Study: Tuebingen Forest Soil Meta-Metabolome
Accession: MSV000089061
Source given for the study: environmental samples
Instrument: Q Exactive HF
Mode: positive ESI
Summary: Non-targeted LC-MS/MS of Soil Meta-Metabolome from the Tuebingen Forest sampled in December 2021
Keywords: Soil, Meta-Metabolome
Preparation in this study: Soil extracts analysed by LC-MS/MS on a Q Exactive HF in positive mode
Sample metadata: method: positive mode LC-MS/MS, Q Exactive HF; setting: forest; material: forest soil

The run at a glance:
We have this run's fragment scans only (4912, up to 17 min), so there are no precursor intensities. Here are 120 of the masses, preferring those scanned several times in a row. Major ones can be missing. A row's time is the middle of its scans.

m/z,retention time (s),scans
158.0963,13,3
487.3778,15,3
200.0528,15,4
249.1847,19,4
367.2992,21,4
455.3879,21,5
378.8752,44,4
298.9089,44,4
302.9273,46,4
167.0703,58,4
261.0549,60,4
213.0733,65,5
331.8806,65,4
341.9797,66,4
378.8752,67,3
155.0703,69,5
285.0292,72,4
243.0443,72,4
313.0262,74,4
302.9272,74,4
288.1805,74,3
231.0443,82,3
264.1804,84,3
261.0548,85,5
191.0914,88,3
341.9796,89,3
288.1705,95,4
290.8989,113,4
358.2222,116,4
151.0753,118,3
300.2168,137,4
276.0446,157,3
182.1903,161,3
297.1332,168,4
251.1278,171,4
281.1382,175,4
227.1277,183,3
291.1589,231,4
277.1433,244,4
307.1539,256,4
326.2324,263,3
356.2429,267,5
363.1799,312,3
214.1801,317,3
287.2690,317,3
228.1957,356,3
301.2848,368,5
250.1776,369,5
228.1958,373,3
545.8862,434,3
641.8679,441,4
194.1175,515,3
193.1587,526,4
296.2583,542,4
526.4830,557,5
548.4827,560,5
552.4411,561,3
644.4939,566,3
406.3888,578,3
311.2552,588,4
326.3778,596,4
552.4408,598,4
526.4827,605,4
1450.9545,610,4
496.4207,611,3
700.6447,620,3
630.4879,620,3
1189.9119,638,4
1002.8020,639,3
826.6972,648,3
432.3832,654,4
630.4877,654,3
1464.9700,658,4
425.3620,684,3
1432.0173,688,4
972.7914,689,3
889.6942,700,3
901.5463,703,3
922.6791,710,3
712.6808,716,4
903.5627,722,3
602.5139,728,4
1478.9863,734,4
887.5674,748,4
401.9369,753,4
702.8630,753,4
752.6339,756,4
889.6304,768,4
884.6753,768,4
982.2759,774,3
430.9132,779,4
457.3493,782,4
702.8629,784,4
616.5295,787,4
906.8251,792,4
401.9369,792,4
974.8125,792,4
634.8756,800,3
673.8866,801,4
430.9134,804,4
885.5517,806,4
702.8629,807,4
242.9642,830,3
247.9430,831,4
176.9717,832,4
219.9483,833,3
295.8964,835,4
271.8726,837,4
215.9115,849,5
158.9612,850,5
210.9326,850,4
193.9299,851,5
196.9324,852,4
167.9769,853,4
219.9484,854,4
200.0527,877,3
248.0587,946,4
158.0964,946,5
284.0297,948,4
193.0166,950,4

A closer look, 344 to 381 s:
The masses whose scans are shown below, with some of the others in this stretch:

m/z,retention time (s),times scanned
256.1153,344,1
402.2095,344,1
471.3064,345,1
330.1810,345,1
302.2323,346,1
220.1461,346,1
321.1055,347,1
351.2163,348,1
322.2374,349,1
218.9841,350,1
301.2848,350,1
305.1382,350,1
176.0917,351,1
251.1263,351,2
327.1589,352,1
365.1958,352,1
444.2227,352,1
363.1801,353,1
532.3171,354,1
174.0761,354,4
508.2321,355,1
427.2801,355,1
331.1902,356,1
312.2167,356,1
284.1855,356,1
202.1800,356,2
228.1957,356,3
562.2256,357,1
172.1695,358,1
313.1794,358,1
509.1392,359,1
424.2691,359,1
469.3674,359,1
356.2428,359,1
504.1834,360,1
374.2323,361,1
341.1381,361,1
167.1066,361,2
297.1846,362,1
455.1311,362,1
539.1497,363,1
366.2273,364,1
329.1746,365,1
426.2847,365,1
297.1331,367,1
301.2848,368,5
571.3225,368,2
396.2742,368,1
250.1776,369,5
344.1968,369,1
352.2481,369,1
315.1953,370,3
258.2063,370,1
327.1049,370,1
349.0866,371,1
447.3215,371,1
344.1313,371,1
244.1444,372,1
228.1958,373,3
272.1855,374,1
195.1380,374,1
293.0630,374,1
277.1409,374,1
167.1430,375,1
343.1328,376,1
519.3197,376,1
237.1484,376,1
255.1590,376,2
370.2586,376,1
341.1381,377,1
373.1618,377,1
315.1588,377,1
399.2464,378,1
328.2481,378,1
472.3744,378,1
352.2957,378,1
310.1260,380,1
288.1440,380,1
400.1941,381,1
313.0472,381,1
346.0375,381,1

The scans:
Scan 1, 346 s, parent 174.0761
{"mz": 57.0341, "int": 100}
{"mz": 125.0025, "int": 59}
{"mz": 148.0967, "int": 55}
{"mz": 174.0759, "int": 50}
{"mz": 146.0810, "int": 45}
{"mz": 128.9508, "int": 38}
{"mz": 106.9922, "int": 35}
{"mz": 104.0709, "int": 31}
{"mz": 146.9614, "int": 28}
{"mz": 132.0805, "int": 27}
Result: Ion formula probably C7H12NO4+.

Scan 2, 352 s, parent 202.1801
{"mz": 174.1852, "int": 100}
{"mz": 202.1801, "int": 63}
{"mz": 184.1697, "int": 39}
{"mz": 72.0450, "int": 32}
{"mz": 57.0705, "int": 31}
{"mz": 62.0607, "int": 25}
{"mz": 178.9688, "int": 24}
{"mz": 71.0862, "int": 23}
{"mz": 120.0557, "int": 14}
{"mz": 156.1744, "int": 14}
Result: C11H24NO2+; most likely C11H23NO2 as [M+H]+. No structure assigned. Likely class: Carboxylic acids and derivatives.
Chance of each structure for C11H23NO2 [M+H]+: CCCCCCCCN(C=O)CCO (in silico) (0.19); none of these (0.81)
Peak formulas, by exact mass: m/z 57.0705 C4H9+ (loss of C7H15NO2); m/z 62.0607 C2H8NO+ (loss of C9H16O); m/z 71.0862 C5H11+ (loss of C6H13NO2); m/z 72.0450 C3H6NO+ (loss of C8H18O); m/z 156.1744 C10H22N+ (loss of CH2O2); m/z 174.1852 C10H24NO+ (loss of CO); m/z 184.1697 C11H22NO+ (loss of H2O); m/z 202.1801 C11H24NO2+ precursor

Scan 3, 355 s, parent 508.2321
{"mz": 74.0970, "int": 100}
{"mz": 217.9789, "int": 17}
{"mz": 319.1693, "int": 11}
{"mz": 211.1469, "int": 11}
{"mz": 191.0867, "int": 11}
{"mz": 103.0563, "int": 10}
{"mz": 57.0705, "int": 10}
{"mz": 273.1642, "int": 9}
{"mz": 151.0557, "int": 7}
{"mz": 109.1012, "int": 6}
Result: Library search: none. No confident formula. Fragments with one fitting formula: 109.1012 C8H13+, 74.0970 C4H12N+.

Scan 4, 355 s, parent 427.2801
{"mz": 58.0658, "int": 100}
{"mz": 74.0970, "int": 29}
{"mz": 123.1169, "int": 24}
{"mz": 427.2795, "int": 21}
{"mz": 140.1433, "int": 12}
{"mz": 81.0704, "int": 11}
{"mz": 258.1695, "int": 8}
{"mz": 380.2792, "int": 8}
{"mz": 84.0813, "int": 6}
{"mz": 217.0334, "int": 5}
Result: C22H39N2O6+; most likely C22H38N2O6 as [M+H]+. No structure assigned.
Peak formulas, by exact mass: m/z 58.0658 C3H8N+; m/z 74.0970 C4H12N+; m/z 81.0704 C6H9+; m/z 84.0813 C5H10N+; m/z 123.1169 C9H15+; m/z 140.1433 C9H18N+; m/z 258.1695 C13H24NO4+ (loss of C9H15NO2); m/z 427.2795 C22H39N2O6+ precursor

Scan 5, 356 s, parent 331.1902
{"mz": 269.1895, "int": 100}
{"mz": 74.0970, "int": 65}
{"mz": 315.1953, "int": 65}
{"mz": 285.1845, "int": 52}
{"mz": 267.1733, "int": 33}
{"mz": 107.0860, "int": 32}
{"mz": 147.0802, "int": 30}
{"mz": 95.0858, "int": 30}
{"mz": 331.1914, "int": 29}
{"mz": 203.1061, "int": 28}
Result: Composition C20H27O4+; not identified further.
Peak formulas, by exact mass: m/z 95.0858 C7H11+; m/z 107.0860 C8H11+; m/z 147.0802 C10H11O+ (loss of C10H16O3); m/z 203.1061 C13H15O2+ (loss of C7H12O2); m/z 285.1845 C19H25O2+ (loss of CH2O2); m/z 331.1914 C20H27O4+ precursor

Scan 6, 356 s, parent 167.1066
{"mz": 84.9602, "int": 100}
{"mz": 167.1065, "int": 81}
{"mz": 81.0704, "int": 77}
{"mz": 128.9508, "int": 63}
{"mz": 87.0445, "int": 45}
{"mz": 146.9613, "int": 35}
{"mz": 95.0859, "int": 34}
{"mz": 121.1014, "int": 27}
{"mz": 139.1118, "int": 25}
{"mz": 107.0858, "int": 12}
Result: C10H15O2+; most likely C10H14O2 as [M+H]+. No structure assigned.

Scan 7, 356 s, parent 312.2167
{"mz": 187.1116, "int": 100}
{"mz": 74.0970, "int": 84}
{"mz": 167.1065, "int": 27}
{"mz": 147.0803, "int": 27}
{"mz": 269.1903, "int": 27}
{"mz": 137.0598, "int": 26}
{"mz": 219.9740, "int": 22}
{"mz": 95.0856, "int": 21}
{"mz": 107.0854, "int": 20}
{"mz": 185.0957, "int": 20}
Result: Ion formula probably C17H30NO4+.
Peak formulas, by exact mass: m/z 95.0856 C7H11+; m/z 107.0854 C8H11+; m/z 137.0598 C8H9O2+ (loss of C9H21NO2); m/z 147.0803 C10H11O+; m/z 167.1065 C10H15O2+ (loss of C7H15NO2)

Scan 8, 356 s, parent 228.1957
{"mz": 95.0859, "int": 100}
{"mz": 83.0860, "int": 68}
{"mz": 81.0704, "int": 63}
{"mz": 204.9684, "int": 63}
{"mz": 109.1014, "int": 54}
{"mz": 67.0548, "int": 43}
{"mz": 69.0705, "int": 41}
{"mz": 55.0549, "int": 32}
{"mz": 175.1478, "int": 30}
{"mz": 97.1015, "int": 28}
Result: C13H26NO2+; most likely C13H22O2 as [M+NH4]+. No structure assigned.
Peak formulas, by exact mass: m/z 55.0549 C4H7+ (loss of C9H19NO2); m/z 67.0548 C5H7+ (loss of C8H19NO2); m/z 69.0705 C5H9+ (loss of C8H17NO2); m/z 81.0704 C6H9+ (loss of C7H17NO2); m/z 83.0860 C6H11+ (loss of C7H15NO2); m/z 95.0859 C7H11+ (loss of C6H15NO2); m/z 97.1015 C7H13+ (loss of C6H13NO2); m/z 109.1014 C8H13+ (loss of C5H13NO2); m/z 175.1478 C13H19+ (loss of 2 H2O + NH3)

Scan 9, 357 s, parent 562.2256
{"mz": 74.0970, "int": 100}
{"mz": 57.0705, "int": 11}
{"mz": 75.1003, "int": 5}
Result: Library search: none. Ranked ion formulas (unconfirmed): C26H37NNaO11+, score 0.41. Fragments with one fitting formula: 74.0970 C4H12N+.

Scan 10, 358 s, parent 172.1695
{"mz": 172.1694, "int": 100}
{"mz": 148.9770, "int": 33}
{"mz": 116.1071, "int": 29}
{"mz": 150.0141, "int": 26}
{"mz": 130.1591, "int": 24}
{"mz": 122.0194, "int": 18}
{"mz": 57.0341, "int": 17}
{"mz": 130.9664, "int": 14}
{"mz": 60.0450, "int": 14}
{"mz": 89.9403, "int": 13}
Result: Composition C10H22NO+; not identified further.

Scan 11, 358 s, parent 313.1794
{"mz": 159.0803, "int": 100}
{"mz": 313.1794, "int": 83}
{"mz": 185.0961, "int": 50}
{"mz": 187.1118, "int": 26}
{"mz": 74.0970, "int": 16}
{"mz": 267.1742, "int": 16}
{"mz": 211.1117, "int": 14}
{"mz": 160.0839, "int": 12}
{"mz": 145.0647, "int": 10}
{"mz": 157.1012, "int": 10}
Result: Composition C20H25O3+; not identified further. Likely class: Prenol lipids.
Peak formulas, by exact mass: m/z 145.0647 C10H9O+ (loss of C10H16O2); m/z 157.1012 C12H13+ (loss of C8H12O3); m/z 159.0803 C11H11O+ (loss of C9H14O2); m/z 185.0961 C13H13O+ (loss of C7H12O2); m/z 187.1118 C13H15O+ (loss of C7H10O2); m/z 211.1117 C15H15O+ (loss of C5H10O2); m/z 267.1742 C19H23O+ (loss of CH2O2); m/z 313.1794 C20H25O3+ precursor

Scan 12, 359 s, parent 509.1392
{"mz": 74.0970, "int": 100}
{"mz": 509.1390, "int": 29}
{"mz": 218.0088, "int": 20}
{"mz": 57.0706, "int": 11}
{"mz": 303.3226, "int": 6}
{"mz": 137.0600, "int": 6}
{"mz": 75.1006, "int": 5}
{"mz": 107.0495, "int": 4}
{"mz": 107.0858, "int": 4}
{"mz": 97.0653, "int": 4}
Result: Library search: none. Ranked ion formulas (unconfirmed): C22H25N2O12+, score 0.26. Fragments with one fitting formula: 137.0600 C8H9O2+, 74.0970 C4H12N+.

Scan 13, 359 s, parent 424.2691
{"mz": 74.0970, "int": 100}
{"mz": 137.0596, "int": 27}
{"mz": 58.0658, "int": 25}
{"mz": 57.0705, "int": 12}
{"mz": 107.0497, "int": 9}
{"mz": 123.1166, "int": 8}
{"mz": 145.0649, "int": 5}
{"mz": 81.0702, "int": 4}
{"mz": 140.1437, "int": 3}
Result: Ion formula probably C23H38NO6+.
Peak formulas, by exact mass: m/z 57.0705 C4H9+; m/z 58.0658 C3H8N+; m/z 74.0970 C4H12N+; m/z 81.0702 C6H9+; m/z 107.0497 C7H7O+; m/z 123.1166 C9H15+; m/z 137.0596 C8H9O2+; m/z 145.0649 C10H9O+

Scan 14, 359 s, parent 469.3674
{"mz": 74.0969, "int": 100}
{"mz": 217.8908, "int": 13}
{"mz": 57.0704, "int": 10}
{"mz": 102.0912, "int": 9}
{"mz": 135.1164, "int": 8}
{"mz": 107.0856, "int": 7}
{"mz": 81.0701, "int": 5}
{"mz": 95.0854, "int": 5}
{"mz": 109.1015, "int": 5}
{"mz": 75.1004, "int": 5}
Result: Ion formula probably C31H49O3+. The call may need more than this one scan. Much of the strong signal is not assigned to this ion.

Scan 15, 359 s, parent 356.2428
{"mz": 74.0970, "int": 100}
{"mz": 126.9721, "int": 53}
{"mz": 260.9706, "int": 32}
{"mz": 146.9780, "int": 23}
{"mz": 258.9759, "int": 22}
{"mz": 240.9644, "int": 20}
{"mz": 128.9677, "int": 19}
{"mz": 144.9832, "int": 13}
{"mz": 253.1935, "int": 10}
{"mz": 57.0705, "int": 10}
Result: Ion formula probably C19H34NO5+. Much of the strong signal is not assigned to this ion.

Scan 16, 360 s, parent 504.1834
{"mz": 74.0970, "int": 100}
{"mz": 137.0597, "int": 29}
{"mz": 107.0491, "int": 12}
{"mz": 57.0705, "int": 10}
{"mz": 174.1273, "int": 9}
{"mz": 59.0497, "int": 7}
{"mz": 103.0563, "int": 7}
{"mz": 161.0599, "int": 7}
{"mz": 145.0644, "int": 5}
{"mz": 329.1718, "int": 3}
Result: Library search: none. No confident formula. Fragments with one fitting formula: 107.0491 C7H7O+, 74.0970 C4H12N+, 59.0497 C3H7O+.

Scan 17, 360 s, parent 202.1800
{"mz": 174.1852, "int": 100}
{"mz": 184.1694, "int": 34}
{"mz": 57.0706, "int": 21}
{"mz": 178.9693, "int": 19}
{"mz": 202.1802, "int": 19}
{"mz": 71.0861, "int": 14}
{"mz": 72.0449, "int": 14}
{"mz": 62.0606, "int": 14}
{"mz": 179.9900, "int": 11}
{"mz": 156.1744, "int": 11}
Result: Composition C11H24NO2+; not identified further.
Peak formulas, by exact mass: m/z 57.0706 C4H9+ (loss of C7H15NO2); m/z 62.0606 C2H8NO+ (loss of C9H16O); m/z 71.0861 C5H11+ (loss of C6H13NO2); m/z 72.0449 C3H6NO+ (loss of C8H18O); m/z 156.1744 C10H22N+ (loss of CH2O2); m/z 174.1852 C10H24NO+ (loss of CO); m/z 184.1694 C11H22NO+ (loss of H2O); m/z 202.1802 C11H24NO2+ precursor

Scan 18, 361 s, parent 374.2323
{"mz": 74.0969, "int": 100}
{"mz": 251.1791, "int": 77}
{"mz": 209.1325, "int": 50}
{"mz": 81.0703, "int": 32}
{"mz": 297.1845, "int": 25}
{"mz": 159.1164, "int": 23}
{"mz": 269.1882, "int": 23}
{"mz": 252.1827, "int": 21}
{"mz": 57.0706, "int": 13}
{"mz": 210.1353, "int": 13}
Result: Composition C22H32NO4+; not identified further.
Peak formulas, by exact mass: m/z 57.0706 C4H9+; m/z 81.0703 C6H9+; m/z 159.1164 C12H15+; m/z 209.1325 C16H17+ (loss of C6H15NO4); m/z 251.1791 C19H23+ (loss of C3H9NO4); m/z 297.1845 C20H25O2+ (loss of C2H7NO2)

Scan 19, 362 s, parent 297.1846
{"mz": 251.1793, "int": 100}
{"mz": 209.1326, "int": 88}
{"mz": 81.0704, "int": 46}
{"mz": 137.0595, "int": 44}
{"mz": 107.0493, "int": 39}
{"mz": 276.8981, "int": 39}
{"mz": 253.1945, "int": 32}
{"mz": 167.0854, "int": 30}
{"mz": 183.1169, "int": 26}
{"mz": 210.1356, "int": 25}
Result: Composition C20H25O2+; not identified further.
Peak formulas, by exact mass: m/z 81.0704 C6H9+; m/z 107.0493 C7H7O+ (loss of C13H18O); m/z 137.0595 C8H9O2+ (loss of C12H16); m/z 167.0854 C13H11+ (loss of C7H14O2); m/z 183.1169 C14H15+ (loss of C6H10O2); m/z 209.1326 C16H17+ (loss of C4H8O2); m/z 251.1793 C19H23+ (loss of CH2O2)

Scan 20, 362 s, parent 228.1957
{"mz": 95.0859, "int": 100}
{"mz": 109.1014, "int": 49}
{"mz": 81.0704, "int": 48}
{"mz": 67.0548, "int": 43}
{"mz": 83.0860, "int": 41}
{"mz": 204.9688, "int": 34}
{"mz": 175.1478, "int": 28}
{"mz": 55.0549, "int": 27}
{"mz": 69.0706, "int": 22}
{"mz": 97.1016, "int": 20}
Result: Composition C13H26NO2+; not identified further.
Peak formulas, by exact mass: m/z 55.0549 C4H7+ (loss of C9H19NO2); m/z 67.0548 C5H7+ (loss of C8H19NO2); m/z 69.0706 C5H9+ (loss of C8H17NO2); m/z 81.0704 C6H9+ (loss of C7H17NO2); m/z 83.0860 C6H11+ (loss of C7H15NO2); m/z 95.0859 C7H11+ (loss of C6H15NO2); m/z 97.1016 C7H13+ (loss of C6H13NO2); m/z 109.1014 C8H13+ (loss of C5H13NO2); m/z 175.1478 C13H19+ (loss of 2 H2O + NH3)

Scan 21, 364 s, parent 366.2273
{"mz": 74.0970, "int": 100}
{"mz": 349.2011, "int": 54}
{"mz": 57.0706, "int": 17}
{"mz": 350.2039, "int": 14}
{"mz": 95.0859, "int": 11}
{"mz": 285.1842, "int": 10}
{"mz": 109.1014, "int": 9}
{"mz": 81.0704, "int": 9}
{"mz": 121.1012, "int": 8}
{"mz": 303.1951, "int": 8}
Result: Composition C20H32NO5+; not identified further.
Peak formulas, by exact mass: m/z 57.0706 C4H9+; m/z 81.0704 C6H9+; m/z 95.0859 C7H11+; m/z 109.1014 C8H13+; m/z 303.1951 C19H27O3+ (loss of CH5NO2); m/z 349.2011 C20H29O5+ (loss of NH3)

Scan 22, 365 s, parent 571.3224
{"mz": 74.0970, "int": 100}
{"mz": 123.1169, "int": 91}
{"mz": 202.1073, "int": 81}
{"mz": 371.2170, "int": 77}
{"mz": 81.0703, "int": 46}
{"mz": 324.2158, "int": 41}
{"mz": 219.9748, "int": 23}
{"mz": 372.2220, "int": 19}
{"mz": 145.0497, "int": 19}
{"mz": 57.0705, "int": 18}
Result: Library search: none. No confident formula. Fragments with one fitting formula: 145.0497 C6H9O4+, 123.1169 C9H15+, 81.0703 C6H9+, 74.0970 C4H12N+.

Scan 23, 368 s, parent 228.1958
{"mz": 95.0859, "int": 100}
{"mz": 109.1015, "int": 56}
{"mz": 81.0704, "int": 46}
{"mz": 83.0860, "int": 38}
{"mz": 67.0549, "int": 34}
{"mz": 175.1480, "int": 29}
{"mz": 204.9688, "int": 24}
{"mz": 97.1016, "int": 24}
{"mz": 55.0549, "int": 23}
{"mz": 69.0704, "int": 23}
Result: Composition C13H26NO2+; not identified further. Likely class: Fatty Acyls.
Peak formulas, by exact mass: m/z 55.0549 C4H7+ (loss of C9H19NO2); m/z 67.0549 C5H7+ (loss of C8H19NO2); m/z 69.0704 C5H9+ (loss of C8H17NO2); m/z 81.0704 C6H9+ (loss of C7H17NO2); m/z 83.0860 C6H11+ (loss of C7H15NO2); m/z 95.0859 C7H11+ (loss of C6H15NO2); m/z 97.1016 C7H13+ (loss of C6H13NO2); m/z 109.1015 C8H13+ (loss of C5H13NO2); m/z 175.1480 C13H19+ (loss of 2 H2O + NH3)

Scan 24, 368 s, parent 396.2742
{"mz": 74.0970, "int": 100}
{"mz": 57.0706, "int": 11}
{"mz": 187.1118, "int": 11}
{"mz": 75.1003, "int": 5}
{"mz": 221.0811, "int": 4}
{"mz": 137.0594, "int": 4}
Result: Composition C22H38NO5+; not identified further.
Peak formulas, by exact mass: m/z 57.0706 C4H9+; m/z 137.0594 C8H9O2+; m/z 187.1118 C13H15O+

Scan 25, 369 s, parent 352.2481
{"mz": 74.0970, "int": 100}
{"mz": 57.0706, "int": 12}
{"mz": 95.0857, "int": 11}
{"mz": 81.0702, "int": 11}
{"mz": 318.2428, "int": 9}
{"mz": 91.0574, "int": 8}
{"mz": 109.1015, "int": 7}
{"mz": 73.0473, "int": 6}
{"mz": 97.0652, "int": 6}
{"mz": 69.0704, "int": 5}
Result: Composition C20H34NO4+; not identified further.
Peak formulas, by exact mass: m/z 57.0706 C4H9+; m/z 69.0704 C5H9+; m/z 74.0970 C4H12N+; m/z 81.0702 C6H9+; m/z 95.0857 C7H11+; m/z 97.0652 C6H9O+; m/z 109.1015 C8H13+

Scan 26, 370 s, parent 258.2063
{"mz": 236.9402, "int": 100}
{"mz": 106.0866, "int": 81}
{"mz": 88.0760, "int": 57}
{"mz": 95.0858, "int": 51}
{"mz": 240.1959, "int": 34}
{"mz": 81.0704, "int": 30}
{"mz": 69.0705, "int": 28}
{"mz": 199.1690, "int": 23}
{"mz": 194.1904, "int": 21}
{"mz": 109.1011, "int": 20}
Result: Composition C14H28NO3+; not identified further.
Peak formulas, by exact mass: m/z 69.0705 C5H9+ (loss of C9H19NO3); m/z 81.0704 C6H9+ (loss of C8H19NO3); m/z 95.0858 C7H11+ (loss of C7H17NO3); m/z 109.1011 C8H13+ (loss of C6H15NO3); m/z 194.1904 C13H24N+ (loss of CH2O2 + H2O); m/z 199.1690 C12H23O2+ (loss of C2H5NO); m/z 240.1959 C14H26NO2+ (loss of H2O)

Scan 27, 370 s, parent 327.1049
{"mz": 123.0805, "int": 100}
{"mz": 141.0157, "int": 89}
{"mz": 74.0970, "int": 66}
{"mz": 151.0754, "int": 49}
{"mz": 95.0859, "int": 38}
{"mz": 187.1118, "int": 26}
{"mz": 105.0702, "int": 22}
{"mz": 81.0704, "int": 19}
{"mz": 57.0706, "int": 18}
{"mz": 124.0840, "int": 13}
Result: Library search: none. No confident formula. Fragments with one fitting formula: 123.0805 C8H11O+, 105.0702 C8H9+, 95.0859 C7H11+, 81.0704 C6H9+, 74.0970 C4H12N+.

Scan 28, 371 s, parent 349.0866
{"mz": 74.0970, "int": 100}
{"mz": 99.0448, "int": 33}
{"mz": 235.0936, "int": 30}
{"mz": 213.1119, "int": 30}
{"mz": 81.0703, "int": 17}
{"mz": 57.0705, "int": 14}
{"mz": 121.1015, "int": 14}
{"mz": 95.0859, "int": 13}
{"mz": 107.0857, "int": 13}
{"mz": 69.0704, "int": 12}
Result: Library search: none. No confident formula. Fragments with one fitting formula: 107.0857 C8H11+, 95.0859 C7H11+, 81.0703 C6H9+, 74.0970 C4H12N+, 69.0704 C5H9+.

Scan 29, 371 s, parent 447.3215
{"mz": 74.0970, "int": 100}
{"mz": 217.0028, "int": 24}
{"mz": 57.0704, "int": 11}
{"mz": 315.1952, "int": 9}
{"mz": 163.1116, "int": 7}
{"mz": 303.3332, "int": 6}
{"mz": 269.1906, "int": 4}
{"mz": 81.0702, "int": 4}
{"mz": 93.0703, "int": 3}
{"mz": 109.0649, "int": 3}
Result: C26H43N2O4+ fits the precursor's mass; [M+H]+ of C26H42N2O4. Structure not assigned.
Peak formulas, by exact mass: m/z 57.0704 C4H9+; m/z 74.0970 C4H12N+; m/z 81.0702 C6H9+; m/z 163.1116 C11H15O+; m/z 269.1906 C19H25O+ (loss of C7H18N2O3); m/z 315.1952 C20H27O3+ (loss of C6H16N2O)

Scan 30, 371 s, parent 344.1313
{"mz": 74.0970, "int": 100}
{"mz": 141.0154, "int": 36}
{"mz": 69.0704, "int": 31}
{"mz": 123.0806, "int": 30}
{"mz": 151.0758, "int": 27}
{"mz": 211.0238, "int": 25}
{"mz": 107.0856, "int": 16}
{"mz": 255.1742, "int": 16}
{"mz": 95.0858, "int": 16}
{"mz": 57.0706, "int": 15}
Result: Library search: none. No confident formula. Fragments with one fitting formula: 151.0758 C9H11O2+, 123.0806 C8H11O+, 107.0856 C8H11+, 95.0858 C7H11+, 74.0970 C4H12N+, 69.0704 C5H9+.

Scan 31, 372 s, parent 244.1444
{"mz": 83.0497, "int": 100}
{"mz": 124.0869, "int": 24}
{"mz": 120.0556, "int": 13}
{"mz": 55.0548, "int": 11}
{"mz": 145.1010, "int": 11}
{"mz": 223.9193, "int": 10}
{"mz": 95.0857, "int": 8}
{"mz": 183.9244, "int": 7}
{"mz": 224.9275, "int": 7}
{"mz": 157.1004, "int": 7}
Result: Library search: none. Ranked ion formulas (unconfirmed): C14H18N3O+, score 0.60. If right, neutral C14H17N3O, [M+H]+. Under C14H18N3O+: peaks explained: 145.1010 C11H13+, 124.0869 C6H10N3+, 120.0556 C6H6N3+, 95.0857 C7H11+, 83.0497 C5H7O+, 55.0548 C4H7+.

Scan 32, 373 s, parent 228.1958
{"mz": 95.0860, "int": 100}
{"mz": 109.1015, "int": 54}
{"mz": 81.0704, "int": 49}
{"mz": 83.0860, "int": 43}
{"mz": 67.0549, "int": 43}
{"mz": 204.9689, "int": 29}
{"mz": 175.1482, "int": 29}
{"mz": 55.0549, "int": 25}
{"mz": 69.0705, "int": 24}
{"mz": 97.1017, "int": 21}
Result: Composition C13H26NO2+; not identified further.
Peak formulas, by exact mass: m/z 55.0549 C4H7+ (loss of C9H19NO2); m/z 67.0549 C5H7+ (loss of C8H19NO2); m/z 69.0705 C5H9+ (loss of C8H17NO2); m/z 81.0704 C6H9+ (loss of C7H17NO2); m/z 83.0860 C6H11+ (loss of C7H15NO2); m/z 95.0860 C7H11+ (loss of C6H15NO2); m/z 97.1017 C7H13+ (loss of C6H13NO2); m/z 109.1015 C8H13+ (loss of C5H13NO2); m/z 175.1482 C13H19+ (loss of 2 H2O + NH3)

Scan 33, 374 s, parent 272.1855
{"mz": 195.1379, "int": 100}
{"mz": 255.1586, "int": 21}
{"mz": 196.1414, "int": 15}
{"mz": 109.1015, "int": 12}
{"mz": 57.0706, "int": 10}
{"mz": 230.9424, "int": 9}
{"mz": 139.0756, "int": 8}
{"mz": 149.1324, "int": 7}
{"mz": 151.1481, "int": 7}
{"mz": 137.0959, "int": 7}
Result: C14H26NO4+; most likely C14H22O4 as [M+NH4]+. No structure assigned.
Chance of each structure for C14H22O4 [M+NH4]+: CCC1(C(C)C)OC(=O)C(=C(C)OC(C)=O)C1C (0.16); CC(C)(C)CC(C)(C)C1=CC(=O)OC1CC(=O)O (0.06); CCC1(CC)OC(=O)C(=C(C)OC(C)=O)C1(C)C (0.05); none of these (0.73)
Peak formulas, by exact mass: m/z 57.0706 C4H9+; m/z 109.1015 C8H13+ (loss of C6H13NO4); m/z 137.0959 C9H13O+ (loss of C5H13NO3); m/z 139.0756 C8H11O2+ (loss of C6H15NO2); m/z 149.1324 C11H17+ (loss of C3H9NO4); m/z 151.1481 C11H19+ (loss of C3H7NO4); m/z 195.1379 C12H19O2+ (loss of C2H7NO2)

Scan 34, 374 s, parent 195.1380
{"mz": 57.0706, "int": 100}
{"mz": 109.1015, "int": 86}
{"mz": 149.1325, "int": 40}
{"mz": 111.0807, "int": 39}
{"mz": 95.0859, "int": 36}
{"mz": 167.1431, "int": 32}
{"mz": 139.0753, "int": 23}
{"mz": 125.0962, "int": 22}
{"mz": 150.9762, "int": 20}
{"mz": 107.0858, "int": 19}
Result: Composition C12H19O2+; not identified further.
Peak formulas, by exact mass: m/z 57.0706 C4H9+ (loss of C8H10O2); m/z 95.0859 C7H11+ (loss of C5H8O2); m/z 107.0858 C8H11+ (loss of C4H8O2); m/z 109.1015 C8H13+ (loss of C4H6O2); m/z 111.0807 C7H11O+ (loss of C5H8O); m/z 125.0962 C8H13O+ (loss of C4H6O); m/z 139.0753 C8H11O2+ (loss of C4H8); m/z 149.1325 C11H17+ (loss of CH2O2); m/z 167.1431 C11H19O+ (loss of CO)

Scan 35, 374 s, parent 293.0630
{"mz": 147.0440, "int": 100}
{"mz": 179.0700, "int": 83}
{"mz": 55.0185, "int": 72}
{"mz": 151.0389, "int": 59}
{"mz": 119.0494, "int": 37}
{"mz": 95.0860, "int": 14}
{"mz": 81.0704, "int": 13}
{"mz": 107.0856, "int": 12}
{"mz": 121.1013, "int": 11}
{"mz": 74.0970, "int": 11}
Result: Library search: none. No confident formula. Fragments with one fitting formula: 151.0389 C8H7O3+, 107.0856 C8H11+, 95.0860 C7H11+, 81.0704 C6H9+, 74.0970 C4H12N+.

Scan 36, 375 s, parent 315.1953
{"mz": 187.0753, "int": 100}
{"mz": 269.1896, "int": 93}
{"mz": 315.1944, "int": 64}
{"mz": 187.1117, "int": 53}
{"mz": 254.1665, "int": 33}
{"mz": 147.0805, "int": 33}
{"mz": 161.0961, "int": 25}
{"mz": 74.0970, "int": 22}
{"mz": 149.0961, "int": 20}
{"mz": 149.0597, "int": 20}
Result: Composition C20H27O3+; not identified further.
Peak formulas, by exact mass: m/z 147.0805 C10H11O+ (loss of C10H16O2); m/z 149.0597 C9H9O2+ (loss of C11H18O); m/z 149.0961 C10H13O+ (loss of C10H14O2); m/z 161.0961 C11H13O+ (loss of C9H14O2); m/z 187.0753 C12H11O2+ (loss of C8H16O); m/z 187.1117 C13H15O+ (loss of C7H12O2); m/z 254.1665 C18H22O+•; m/z 269.1896 C19H25O+ (loss of CH2O2); m/z 315.1944 C20H27O3+ precursor

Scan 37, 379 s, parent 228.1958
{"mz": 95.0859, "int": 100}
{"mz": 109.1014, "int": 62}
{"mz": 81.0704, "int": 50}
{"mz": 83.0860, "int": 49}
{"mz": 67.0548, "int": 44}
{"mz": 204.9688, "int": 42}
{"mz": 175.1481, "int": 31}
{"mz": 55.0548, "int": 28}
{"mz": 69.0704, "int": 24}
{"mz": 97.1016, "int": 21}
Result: Composition C13H26NO2+; not identified further.
Peak formulas, by exact mass: m/z 55.0548 C4H7+ (loss of C9H19NO2); m/z 67.0548 C5H7+ (loss of C8H19NO2); m/z 69.0704 C5H9+ (loss of C8H17NO2); m/z 81.0704 C6H9+ (loss of C7H17NO2); m/z 83.0860 C6H11+ (loss of C7H15NO2); m/z 95.0859 C7H11+ (loss of C6H15NO2); m/z 97.1016 C7H13+ (loss of C6H13NO2); m/z 109.1014 C8H13+ (loss of C5H13NO2); m/z 175.1481 C13H19+ (loss of 2 H2O + NH3)

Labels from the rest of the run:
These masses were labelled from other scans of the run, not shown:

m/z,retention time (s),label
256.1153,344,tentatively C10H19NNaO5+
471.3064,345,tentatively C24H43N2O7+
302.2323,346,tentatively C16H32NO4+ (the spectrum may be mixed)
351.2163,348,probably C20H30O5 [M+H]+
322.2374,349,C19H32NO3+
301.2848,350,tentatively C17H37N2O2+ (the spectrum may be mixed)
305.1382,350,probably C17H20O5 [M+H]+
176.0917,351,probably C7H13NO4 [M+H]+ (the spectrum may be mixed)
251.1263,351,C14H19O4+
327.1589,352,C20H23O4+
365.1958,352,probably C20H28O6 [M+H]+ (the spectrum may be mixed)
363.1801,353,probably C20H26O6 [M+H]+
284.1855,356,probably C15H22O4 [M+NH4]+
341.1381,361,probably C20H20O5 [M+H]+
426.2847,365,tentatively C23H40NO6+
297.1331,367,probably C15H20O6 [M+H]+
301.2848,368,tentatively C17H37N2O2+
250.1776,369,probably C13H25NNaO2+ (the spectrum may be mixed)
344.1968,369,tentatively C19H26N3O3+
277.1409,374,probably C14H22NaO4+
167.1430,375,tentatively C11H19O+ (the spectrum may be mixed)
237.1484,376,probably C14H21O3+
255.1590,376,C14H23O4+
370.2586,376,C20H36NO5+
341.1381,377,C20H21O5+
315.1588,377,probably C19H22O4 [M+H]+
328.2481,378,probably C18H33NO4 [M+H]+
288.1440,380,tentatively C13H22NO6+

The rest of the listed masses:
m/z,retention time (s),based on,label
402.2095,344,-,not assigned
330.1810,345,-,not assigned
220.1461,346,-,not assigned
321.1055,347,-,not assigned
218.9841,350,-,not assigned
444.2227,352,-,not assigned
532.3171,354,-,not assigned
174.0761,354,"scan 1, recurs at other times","tentatively C7H12NO4+ (perhaps background, or a peak's tail)"
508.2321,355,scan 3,not assigned
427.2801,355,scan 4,probably C22H38N2O6 [M+H]+
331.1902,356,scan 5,C20H27O4+
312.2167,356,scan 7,tentatively C17H30NO4+
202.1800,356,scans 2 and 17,probably C11H23NO2 [M+H]+
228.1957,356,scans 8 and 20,probably C13H22O2 [M+NH4]+
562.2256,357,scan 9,not assigned
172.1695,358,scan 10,probably C10H22NO+
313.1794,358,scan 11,C20H25O3+
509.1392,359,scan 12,not assigned
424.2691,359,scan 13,tentatively C23H38NO6+
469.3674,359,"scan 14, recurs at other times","tentatively C31H49O3+ (the spectrum may be mixed) (perhaps background, or a peak's tail)"
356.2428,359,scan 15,tentatively C19H34NO5+ (the spectrum may be mixed)
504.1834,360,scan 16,not assigned
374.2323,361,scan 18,C22H32NO4+
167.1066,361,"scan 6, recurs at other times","probably C10H14O2 [M+H]+ (perhaps background, or a peak's tail)"
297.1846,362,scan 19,C20H25O2+
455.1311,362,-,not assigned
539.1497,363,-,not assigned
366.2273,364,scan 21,C20H32NO5+
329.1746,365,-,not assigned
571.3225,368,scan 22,not assigned
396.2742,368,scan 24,C22H38NO5+
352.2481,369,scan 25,C20H34NO4+
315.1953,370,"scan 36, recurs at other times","C20H27O3+ (perhaps background, or a peak's tail)"
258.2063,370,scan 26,C14H28NO3+
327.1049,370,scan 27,not assigned
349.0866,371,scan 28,not assigned
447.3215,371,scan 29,probably C26H42N2O4 [M+H]+
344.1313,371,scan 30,not assigned
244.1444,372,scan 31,not assigned
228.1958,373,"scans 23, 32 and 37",C13H26NO2+
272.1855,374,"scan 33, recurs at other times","probably C14H22O4 [M+NH4]+ (perhaps background, or a peak's tail)"
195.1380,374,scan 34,C12H19O2+
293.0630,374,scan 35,not assigned
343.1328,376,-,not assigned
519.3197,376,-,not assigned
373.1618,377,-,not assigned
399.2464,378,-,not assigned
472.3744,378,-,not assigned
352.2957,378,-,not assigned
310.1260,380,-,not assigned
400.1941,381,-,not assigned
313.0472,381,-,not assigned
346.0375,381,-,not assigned